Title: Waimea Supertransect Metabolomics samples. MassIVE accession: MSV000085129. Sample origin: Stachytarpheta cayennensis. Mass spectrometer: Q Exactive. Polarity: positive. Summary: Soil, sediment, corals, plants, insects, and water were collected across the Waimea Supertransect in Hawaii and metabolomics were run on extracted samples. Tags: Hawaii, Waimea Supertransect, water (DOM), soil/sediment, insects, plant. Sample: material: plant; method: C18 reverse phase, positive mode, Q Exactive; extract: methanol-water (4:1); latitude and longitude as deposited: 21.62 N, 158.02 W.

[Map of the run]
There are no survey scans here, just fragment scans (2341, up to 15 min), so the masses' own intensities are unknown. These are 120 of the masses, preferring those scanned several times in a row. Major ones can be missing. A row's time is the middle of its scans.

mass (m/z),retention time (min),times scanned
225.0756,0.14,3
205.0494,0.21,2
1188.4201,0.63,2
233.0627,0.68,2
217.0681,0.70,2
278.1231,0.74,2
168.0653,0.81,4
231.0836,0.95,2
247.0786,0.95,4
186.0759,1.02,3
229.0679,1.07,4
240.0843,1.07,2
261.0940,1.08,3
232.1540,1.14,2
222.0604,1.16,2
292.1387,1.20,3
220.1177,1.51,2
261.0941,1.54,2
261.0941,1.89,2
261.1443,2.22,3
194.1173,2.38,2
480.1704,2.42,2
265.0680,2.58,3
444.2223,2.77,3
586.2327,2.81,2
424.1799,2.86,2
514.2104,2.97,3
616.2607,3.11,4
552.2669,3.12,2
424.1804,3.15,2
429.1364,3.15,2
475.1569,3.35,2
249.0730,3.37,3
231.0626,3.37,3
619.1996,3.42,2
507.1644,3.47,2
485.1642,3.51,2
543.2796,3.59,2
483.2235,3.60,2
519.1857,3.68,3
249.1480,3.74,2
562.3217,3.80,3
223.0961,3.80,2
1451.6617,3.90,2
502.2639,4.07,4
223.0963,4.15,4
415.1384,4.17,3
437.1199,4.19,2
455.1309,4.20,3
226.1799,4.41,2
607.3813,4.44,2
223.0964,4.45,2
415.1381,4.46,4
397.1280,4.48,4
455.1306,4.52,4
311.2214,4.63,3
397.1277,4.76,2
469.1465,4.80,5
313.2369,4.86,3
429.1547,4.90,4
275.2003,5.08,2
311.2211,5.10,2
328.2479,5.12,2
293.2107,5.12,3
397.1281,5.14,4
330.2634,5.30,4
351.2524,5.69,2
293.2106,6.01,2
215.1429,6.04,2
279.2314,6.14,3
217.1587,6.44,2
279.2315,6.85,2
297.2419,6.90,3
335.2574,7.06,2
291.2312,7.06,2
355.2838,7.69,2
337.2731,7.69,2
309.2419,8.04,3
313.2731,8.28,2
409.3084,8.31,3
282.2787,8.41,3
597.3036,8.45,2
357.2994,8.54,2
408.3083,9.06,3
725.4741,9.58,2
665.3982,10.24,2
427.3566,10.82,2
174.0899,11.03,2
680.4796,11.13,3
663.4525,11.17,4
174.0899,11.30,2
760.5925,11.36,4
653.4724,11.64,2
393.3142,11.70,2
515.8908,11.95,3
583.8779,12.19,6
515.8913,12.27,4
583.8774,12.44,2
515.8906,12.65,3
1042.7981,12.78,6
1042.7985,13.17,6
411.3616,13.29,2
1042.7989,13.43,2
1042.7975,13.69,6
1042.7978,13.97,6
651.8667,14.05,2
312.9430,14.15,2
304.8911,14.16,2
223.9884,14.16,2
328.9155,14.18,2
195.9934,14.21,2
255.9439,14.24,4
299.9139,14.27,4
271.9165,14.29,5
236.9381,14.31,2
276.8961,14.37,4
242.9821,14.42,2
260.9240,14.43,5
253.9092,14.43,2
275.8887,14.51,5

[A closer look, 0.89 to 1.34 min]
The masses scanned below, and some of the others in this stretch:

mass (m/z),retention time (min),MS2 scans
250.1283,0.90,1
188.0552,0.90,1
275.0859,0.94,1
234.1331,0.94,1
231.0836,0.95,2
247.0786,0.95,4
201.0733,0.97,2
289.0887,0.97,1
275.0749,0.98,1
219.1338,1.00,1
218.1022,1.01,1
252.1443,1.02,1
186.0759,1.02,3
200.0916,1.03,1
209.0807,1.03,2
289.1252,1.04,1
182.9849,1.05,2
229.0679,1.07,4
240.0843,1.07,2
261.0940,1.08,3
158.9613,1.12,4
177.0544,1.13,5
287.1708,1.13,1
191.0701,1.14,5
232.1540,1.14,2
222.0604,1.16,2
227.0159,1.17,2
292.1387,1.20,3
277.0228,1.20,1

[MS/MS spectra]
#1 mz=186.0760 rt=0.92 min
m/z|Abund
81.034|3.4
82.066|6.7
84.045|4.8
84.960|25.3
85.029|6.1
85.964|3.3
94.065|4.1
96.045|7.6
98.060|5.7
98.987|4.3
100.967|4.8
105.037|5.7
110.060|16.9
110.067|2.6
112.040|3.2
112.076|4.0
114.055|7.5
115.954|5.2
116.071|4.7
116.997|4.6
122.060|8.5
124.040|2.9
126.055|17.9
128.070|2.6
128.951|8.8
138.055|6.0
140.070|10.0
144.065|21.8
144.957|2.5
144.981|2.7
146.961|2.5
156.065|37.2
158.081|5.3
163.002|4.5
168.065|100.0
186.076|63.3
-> Composition C8H12NO4+; not identified further.
Peak formulas, by exact mass: 82.066 = C5H8N+; 84.045 = C4H6NO+; 85.029 = C4H5O2+; 94.065 = C6H8N+ (loss of C2H4O4); 96.045 = C5H6NO+ (loss of C3H6O3); 98.060 = C5H8NO+ (loss of C3H4O3); 110.060 = C6H8NO+ (loss of C2H4O3); 114.055 = C5H8NO2+ (loss of C3H4O2); 116.071 = C5H10NO2+ (loss of C3H2O2); 122.060 = C7H8NO+ (loss of CH2O2 + H2O); 126.055 = C6H8NO2+ (loss of C2H4O2); 138.055 = C7H8NO2+ (loss of CH4O2); 140.070 = C7H10NO2+ (loss of CH2O2); 144.065 = C6H10NO3+ (loss of C2H2O); 156.065 = C7H10NO3+ (loss of CH2O); 158.081 = C7H12NO3+ (loss of CO); 168.065 = C8H10NO3+ (loss of H2O); 186.076 = precursor

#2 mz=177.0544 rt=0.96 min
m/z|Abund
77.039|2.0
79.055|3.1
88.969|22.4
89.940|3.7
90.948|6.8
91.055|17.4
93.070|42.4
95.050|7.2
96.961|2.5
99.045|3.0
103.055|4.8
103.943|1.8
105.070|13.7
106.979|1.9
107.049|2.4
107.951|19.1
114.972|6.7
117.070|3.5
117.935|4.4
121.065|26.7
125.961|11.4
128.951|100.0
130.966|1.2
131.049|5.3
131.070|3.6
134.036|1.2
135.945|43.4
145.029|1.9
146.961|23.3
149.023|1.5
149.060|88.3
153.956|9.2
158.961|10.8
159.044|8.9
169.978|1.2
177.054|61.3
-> Tentative composition C10H9O3+.

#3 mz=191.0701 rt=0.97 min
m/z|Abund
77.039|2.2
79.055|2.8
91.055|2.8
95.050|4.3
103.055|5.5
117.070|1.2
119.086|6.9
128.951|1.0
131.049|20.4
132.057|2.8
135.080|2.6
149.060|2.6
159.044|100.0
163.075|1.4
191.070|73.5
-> Composition C11H11O3+; not identified further.
Peak formulas, by exact mass: 95.050 = C6H7O+ (loss of C5H4O2); 103.055 = C8H7+ (loss of C3H4O3); 119.086 = C9H11+ (loss of C2O3); 131.049 = C9H7O+ (loss of C2H4O2); 159.044 = C10H7O2+ (loss of CH4O); 191.070 = precursor

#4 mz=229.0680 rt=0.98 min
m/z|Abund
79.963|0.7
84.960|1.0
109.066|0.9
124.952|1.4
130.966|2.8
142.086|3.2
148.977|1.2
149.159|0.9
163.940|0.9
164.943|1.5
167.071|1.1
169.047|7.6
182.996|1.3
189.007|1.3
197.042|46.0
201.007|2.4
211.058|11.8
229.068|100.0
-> Likely formula C8H14O6 ([M+Na]+, ion C8H14NaO6+).
Peak formulas, by exact mass: 169.047 = C6H10NaO4+ (loss of C2H4O2); 197.042 = C7H10NaO5+ (loss of CH4O); 211.058 = C8H12NaO5+ (loss of H2O); 229.068 = precursor

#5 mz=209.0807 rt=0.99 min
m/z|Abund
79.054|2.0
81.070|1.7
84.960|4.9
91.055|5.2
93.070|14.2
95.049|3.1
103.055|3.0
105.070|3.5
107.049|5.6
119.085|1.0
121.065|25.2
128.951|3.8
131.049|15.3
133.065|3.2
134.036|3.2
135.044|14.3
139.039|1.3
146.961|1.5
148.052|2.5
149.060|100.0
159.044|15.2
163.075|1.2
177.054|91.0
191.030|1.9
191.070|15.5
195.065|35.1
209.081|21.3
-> Composition C11H13O4+; not identified further.
Peak formulas, by exact mass: 91.055 = C7H7+; 93.070 = C7H9+; 107.049 = C7H7O+; 121.065 = C8H9O+ (loss of C3H4O3); 131.049 = C9H7O+ (loss of C2H6O3); 135.044 = C8H7O2+ (loss of C3H6O2); 149.060 = C9H9O2+ (loss of C2H4O2); 159.044 = C10H7O2+; 177.054 = C10H9O3+ (loss of CH4O); 191.070 = C11H11O3+ (loss of H2O); 195.065 = C10H11O4+ (loss of CH2); 209.081 = precursor

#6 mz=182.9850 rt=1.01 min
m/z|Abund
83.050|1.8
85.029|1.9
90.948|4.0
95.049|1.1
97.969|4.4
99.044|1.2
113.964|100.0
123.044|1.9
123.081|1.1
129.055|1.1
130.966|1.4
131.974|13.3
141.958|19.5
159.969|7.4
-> Likely inorganic or metal-containing ion.

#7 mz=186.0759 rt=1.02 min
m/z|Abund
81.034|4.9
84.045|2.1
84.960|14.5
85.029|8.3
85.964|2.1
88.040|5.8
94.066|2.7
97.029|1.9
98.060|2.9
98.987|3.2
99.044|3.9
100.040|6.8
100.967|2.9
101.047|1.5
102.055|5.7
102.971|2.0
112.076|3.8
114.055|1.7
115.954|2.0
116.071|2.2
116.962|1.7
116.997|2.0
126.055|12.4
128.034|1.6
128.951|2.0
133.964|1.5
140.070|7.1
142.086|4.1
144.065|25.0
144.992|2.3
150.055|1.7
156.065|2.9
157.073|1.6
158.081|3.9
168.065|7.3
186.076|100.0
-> Composition C8H12NO4+; not identified further. May be an in-source fragment.
Peak formulas, by exact mass: 81.034 = C5H5O+; 84.045 = C4H6NO+; 85.029 = C4H5O2+; 88.040 = C3H6NO2+ (loss of C5H6O2); 94.066 = C6H8N+ (loss of C2H4O4); 97.029 = C5H5O2+ (loss of C3H7NO2); 98.060 = C5H8NO+ (loss of C3H4O3); 99.044 = C5H7O2+ (loss of C3H5NO2); 100.040 = C4H6NO2+ (loss of C4H6O2); 102.055 = C4H8NO2+ (loss of C4H4O2); 112.076 = C6H10NO+ (loss of C2H2O3); 114.055 = C5H8NO2+ (loss of C3H4O2); 116.071 = C5H10NO2+ (loss of C3H2O2); 126.055 = C6H8NO2+ (loss of C2H4O2); 128.034 = C5H6NO3+ (loss of C3H6O); 140.070 = C7H10NO2+ (loss of CH2O2); 142.086 = C7H12NO2+ (loss of CO2); 144.065 = C6H10NO3+ (loss of C2H2O); 150.055 = C8H8NO2+ (loss of 2 H2O); 156.065 = C7H10NO3+ (loss of CH2O); 158.081 = C7H12NO3+ (loss of CO); 168.065 = C8H10NO3+ (loss of H2O); 186.076 = precursor

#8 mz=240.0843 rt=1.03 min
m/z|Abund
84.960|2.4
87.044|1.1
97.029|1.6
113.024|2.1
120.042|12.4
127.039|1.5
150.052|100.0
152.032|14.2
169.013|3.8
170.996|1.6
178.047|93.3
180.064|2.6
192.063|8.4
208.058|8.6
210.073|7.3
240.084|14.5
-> Likely formula C9H15NO5 ([M+Na]+, ion C9H15NNaO5+). This ion alone may not settle the call.
Peak formulas, by exact mass: 120.042 = C5H7NNaO+; 150.052 = C6H9NNaO2+ (loss of C3H6O3); 152.032 = C5H7NNaO3+ (loss of C4H8O2); 178.047 = C7H9NNaO3+ (loss of C2H6O2); 192.063 = C8H11NNaO3+ (loss of CH4O2); 208.058 = C8H11NNaO4+ (loss of CH4O); 210.073 = C8H13NNaO4+ (loss of CH2O); 240.084 = precursor

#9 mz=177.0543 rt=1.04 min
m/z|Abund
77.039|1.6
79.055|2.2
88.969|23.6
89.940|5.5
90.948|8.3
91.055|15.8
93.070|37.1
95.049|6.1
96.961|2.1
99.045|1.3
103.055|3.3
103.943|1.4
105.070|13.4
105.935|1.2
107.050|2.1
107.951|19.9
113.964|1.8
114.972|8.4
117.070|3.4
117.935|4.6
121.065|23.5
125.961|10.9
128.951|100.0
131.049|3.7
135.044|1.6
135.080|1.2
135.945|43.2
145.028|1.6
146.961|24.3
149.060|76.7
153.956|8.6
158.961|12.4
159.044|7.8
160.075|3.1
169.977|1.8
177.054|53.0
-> Tentative composition C10H9O3+. Some main peaks are unassigned, so the spectrum may be mixed.

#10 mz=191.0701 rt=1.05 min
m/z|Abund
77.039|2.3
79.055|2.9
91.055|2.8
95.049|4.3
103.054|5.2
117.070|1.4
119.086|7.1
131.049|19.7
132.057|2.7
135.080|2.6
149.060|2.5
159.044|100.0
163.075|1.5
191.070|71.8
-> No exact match. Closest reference: Sinapyl alcohol, COc1cc(C=CCO)cc(OC)c1O ([M+H-H2O]+ 193.0859), shifted by -2.0157 (-H2). That gives C11H11O3+. Treat the relationship as a lead only.
Peak formulas, by exact mass: 77.039 = C6H5+; 79.055 = C6H7+; 91.055 = C7H7+; 95.049 = C6H7O+ (loss of C5H4O2); 103.054 = C8H7+ (loss of C3H4O3); 117.070 = C9H9+ (loss of C2H2O3); 119.086 = C9H11+ (loss of C2O3); 131.049 = C9H7O+ (loss of C2H4O2); 135.080 = C9H11O+ (loss of C2O2); 149.060 = C9H9O2+ (loss of C2H2O); 159.044 = C10H7O2+ (loss of CH4O); 163.075 = C10H11O2+ (loss of CO); 191.070 = precursor

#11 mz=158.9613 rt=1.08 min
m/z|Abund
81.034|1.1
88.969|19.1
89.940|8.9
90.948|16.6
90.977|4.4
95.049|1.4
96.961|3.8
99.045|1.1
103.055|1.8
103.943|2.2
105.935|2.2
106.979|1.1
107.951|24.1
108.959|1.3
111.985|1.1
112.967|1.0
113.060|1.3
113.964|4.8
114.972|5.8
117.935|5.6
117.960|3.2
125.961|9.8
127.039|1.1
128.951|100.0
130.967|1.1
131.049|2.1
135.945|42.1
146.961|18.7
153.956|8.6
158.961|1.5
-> Likely inorganic or metal-containing ion.

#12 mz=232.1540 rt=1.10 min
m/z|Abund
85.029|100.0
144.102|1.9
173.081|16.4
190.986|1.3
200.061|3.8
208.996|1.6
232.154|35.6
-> acylcarnitine; CAR 4:0; C11H21NO4; [M+H]+. The spectrum gives chain length, not branching or attachment site.
Peak formulas, by exact mass: 85.029 = C4H5O2+; 173.081 = C8H13O4+ (loss of C3H9N); 232.154 = precursor

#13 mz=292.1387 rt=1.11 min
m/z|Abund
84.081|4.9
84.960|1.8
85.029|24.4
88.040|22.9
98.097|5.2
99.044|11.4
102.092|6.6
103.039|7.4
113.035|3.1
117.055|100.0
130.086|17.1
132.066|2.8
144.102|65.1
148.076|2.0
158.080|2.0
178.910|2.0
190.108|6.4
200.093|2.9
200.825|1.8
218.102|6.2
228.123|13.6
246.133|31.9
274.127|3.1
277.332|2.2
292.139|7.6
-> Likely formula C12H21NO7 ([M+H]+, ion C12H22NO7+). Likely class: Carboxylic acids and derivatives.
Peak formulas, by exact mass: 84.081 = C5H10N+; 85.029 = C4H5O2+; 88.040 = C3H6NO2+; 98.097 = C6H12N+; 99.044 = C5H7O2+; 102.092 = C5H12NO+; 103.039 = C4H7O3+; 117.055 = C5H9O3+; 130.086 = C6H12NO2+; 144.102 = C7H14NO2+; 190.108 = C8H16NO4+; 218.102 = C9H16NO5+ (loss of C3H6O2); 228.123 = C11H18NO4+ (loss of CH2O2 + H2O); 246.133 = C11H20NO5+ (loss of CH2O2); 292.139 = precursor

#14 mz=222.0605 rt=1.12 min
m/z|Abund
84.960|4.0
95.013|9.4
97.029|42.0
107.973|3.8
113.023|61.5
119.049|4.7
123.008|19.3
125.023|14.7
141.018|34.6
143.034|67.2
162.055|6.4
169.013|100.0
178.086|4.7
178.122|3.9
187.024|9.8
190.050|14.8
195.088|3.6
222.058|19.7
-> Likely formula C7H8O7 ([M+NH4]+, ion C7H12NO7+).
Peak formulas, by exact mass: 95.013 = C5H3O2+; 97.029 = C5H5O2+; 113.023 = C5H5O3+; 125.023 = C6H5O3+; 141.018 = C6H5O4+; 143.034 = C6H7O4+ (loss of CH5NO3); 169.013 = C7H5O5+ (loss of 2 H2O + NH3); 187.024 = C7H7O6+ (loss of H2O + NH3)

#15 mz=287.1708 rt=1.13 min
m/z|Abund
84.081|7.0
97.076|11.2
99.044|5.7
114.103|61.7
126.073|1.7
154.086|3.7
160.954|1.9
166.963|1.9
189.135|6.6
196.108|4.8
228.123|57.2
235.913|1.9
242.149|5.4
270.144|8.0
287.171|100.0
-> Tentative composition C12H23N4O4+.
Peak formulas, by exact mass: 84.081 = C5H10N+; 97.076 = C5H9N2+; 99.044 = C5H7O2+; 114.103 = C5H12N3+; 154.086 = C8H12NO2+; 189.135 = C7H17N4O2+ (loss of C5H6O2); 196.108 = C9H14N3O2+ (loss of C3H9NO2); 228.123 = C11H18NO4+ (loss of CH5N3); 242.149 = C11H20N3O3+ (loss of CH3NO); 287.171 = precursor

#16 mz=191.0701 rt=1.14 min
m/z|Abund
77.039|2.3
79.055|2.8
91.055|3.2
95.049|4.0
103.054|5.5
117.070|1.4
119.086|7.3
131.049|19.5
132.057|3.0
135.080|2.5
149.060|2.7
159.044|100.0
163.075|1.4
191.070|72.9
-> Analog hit: Sinapyl alcohol | COc1cc(C=CCO)cc(OC)c1O | [M+H-H2O]+ | delta -2.0157 | -H2. That gives C11H11O3+. The link is tentative.
Peak formulas, by exact mass: 77.039 = C6H5+; 79.055 = C6H7+; 91.055 = C7H7+; 95.049 = C6H7O+ (loss of C5H4O2); 103.054 = C8H7+ (loss of C3H4O3); 117.070 = C9H9+ (loss of C2H2O3); 119.086 = C9H11+ (loss of C2O3); 131.049 = C9H7O+ (loss of C2H4O2); 135.080 = C9H11O+ (loss of C2O2); 149.060 = C9H9O2+ (loss of C2H2O); 159.044 = C10H7O2+ (loss of CH4O); 163.075 = C10H11O2+ (loss of CO); 191.070 = precursor

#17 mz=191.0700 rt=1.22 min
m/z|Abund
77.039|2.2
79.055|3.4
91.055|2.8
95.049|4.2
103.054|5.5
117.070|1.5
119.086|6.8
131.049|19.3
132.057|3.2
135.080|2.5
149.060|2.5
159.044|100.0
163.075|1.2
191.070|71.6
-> Level 3: related to the [M+H-H2O]+ ion of Sinapyl alcohol, COc1cc(C=CCO)cc(OC)c1O, with -H2 (-2.0157 Da). Ion formula C11H11O3+. Treat the relationship as a lead only.
Peak formulas, by exact mass: 77.039 = C6H5+; 79.055 = C6H7+; 91.055 = C7H7+; 95.049 = C6H7O+ (loss of C5H4O2); 103.054 = C8H7+ (loss of C3H4O3); 117.070 = C9H9+ (loss of C2H2O3); 119.086 = C9H11+ (loss of C2O3); 131.049 = C9H7O+ (loss of C2H4O2); 135.080 = C9H11O+ (loss of C2O2); 149.060 = C9H9O2+ (loss of C2H2O); 159.044 = C10H7O2+ (loss of CH4O); 163.075 = C10H11O2+ (loss of CO); 191.070 = precursor

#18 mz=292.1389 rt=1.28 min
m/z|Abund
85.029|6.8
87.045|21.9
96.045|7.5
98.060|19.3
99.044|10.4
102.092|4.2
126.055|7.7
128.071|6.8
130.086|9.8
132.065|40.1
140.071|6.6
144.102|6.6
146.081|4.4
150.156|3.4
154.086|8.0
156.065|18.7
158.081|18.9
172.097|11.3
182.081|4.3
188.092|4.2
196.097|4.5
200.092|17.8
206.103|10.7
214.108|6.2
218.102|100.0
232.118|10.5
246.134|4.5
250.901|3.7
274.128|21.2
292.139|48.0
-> Likely formula C12H21NO7 ([M+H]+, ion C12H22NO7+). Likely class: Carboxylic acids and derivatives.
Peak formulas, by exact mass: 85.029 = C4H5O2+; 87.045 = C4H7O2+; 96.045 = C5H6NO+; 98.060 = C5H8NO+; 99.044 = C5H7O2+; 102.092 = C5H12NO+; 126.055 = C6H8NO2+; 128.071 = C6H10NO2+; 130.086 = C6H12NO2+; 132.065 = C5H10NO3+; 140.071 = C7H10NO2+; 144.102 = C7H14NO2+; 146.081 = C6H12NO3+; 154.086 = C8H12NO2+; 156.065 = C7H10NO3+; 158.081 = C7H12NO3+; 172.097 = C8H14NO3+; 182.081 = C9H12NO3+; 188.092 = C8H14NO4+; 196.097 = C10H14NO3+; 200.092 = C9H14NO4+ (loss of C3H8O3); 206.103 = C8H16NO5+ (loss of C4H6O2); 214.108 = C10H16NO4+ (loss of C2H6O3); 218.102 = C9H16NO5+ (loss of C3H6O2); 232.118 = C10H18NO5+ (loss of C2H4O2); 246.134 = C11H20NO5+ (loss of CH2O2); 274.128 = C12H20NO6+ (loss of H2O); 292.139 = precursor

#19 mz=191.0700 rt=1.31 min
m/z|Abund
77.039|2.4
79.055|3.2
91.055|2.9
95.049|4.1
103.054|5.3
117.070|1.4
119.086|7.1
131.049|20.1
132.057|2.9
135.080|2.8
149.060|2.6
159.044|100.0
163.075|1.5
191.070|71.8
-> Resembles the [M+H-H2O]+ spectrum of Sinapyl alcohol (COc1cc(C=CCO)cc(OC)c1O, m/z 193.0859); the precursor differs by -H2. That gives C11H11O3+. The scaffold is a hypothesis.
Peak formulas, by exact mass: 77.039 = C6H5+; 79.055 = C6H7+; 91.055 = C7H7+; 95.049 = C6H7O+ (loss of C5H4O2); 103.054 = C8H7+ (loss of C3H4O3); 117.070 = C9H9+ (loss of C2H2O3); 119.086 = C9H11+ (loss of C2O3); 131.049 = C9H7O+ (loss of C2H4O2); 135.080 = C9H11O+ (loss of C2O2); 149.060 = C9H9O2+ (loss of C2H2O); 159.044 = C10H7O2+ (loss of CH4O); 163.075 = C10H11O2+ (loss of CO); 191.070 = precursor

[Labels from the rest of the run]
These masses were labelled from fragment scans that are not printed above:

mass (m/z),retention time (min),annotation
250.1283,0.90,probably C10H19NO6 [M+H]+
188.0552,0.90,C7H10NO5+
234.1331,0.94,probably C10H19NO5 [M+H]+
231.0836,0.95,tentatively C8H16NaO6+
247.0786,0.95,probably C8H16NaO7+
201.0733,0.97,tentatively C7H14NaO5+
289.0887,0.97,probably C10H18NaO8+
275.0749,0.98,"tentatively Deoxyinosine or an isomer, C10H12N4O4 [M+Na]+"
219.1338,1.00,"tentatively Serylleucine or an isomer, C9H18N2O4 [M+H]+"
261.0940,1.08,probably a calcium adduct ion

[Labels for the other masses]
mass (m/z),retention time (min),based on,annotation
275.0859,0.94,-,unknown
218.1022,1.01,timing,probably [M+H]+ of the molecule that gives 240.0843 (C9H15NO5)
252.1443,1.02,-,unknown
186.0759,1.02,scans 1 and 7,C8H12NO4+
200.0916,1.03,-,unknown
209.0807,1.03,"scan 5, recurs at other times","C11H13O4+ (perhaps background, or a peak's tail)"
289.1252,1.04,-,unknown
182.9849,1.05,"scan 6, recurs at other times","probably an inorganic or metal-containing ion (perhaps background, or a peak's tail)"
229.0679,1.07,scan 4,probably C8H14O6 [M+Na]+
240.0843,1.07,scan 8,probably C9H15NO5 [M+Na]+
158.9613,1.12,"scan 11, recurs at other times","probably an inorganic or metal-containing ion (perhaps background, or a peak's tail)"
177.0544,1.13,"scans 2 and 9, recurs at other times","tentatively C10H9O3+ (perhaps background, or a peak's tail)"
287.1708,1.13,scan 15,tentatively C12H23N4O4+
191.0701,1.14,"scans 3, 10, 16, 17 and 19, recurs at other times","C11H11O3+ (perhaps background, or a peak's tail)"
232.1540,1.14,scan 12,"CAR 4:0, C11H21NO4 [M+H]+"
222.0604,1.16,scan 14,probably C7H8O7 [M+NH4]+
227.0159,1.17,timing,probably [M+Na]+ of the molecule that gives 222.0604 (C7H8O7)
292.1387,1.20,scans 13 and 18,probably C12H21NO7 [M+H]+
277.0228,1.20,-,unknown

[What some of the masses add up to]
- At 1.07 min, 2 masses probably come from one molecule, C9H15NO5: 240.0843 [M+Na]+ and 218.1022 [M+H]+.
- At 1.16 min, 2 masses probably come from one molecule, C7H8O7: 222.0604 [M+NH4]+ and 227.0159 [M+Na]+.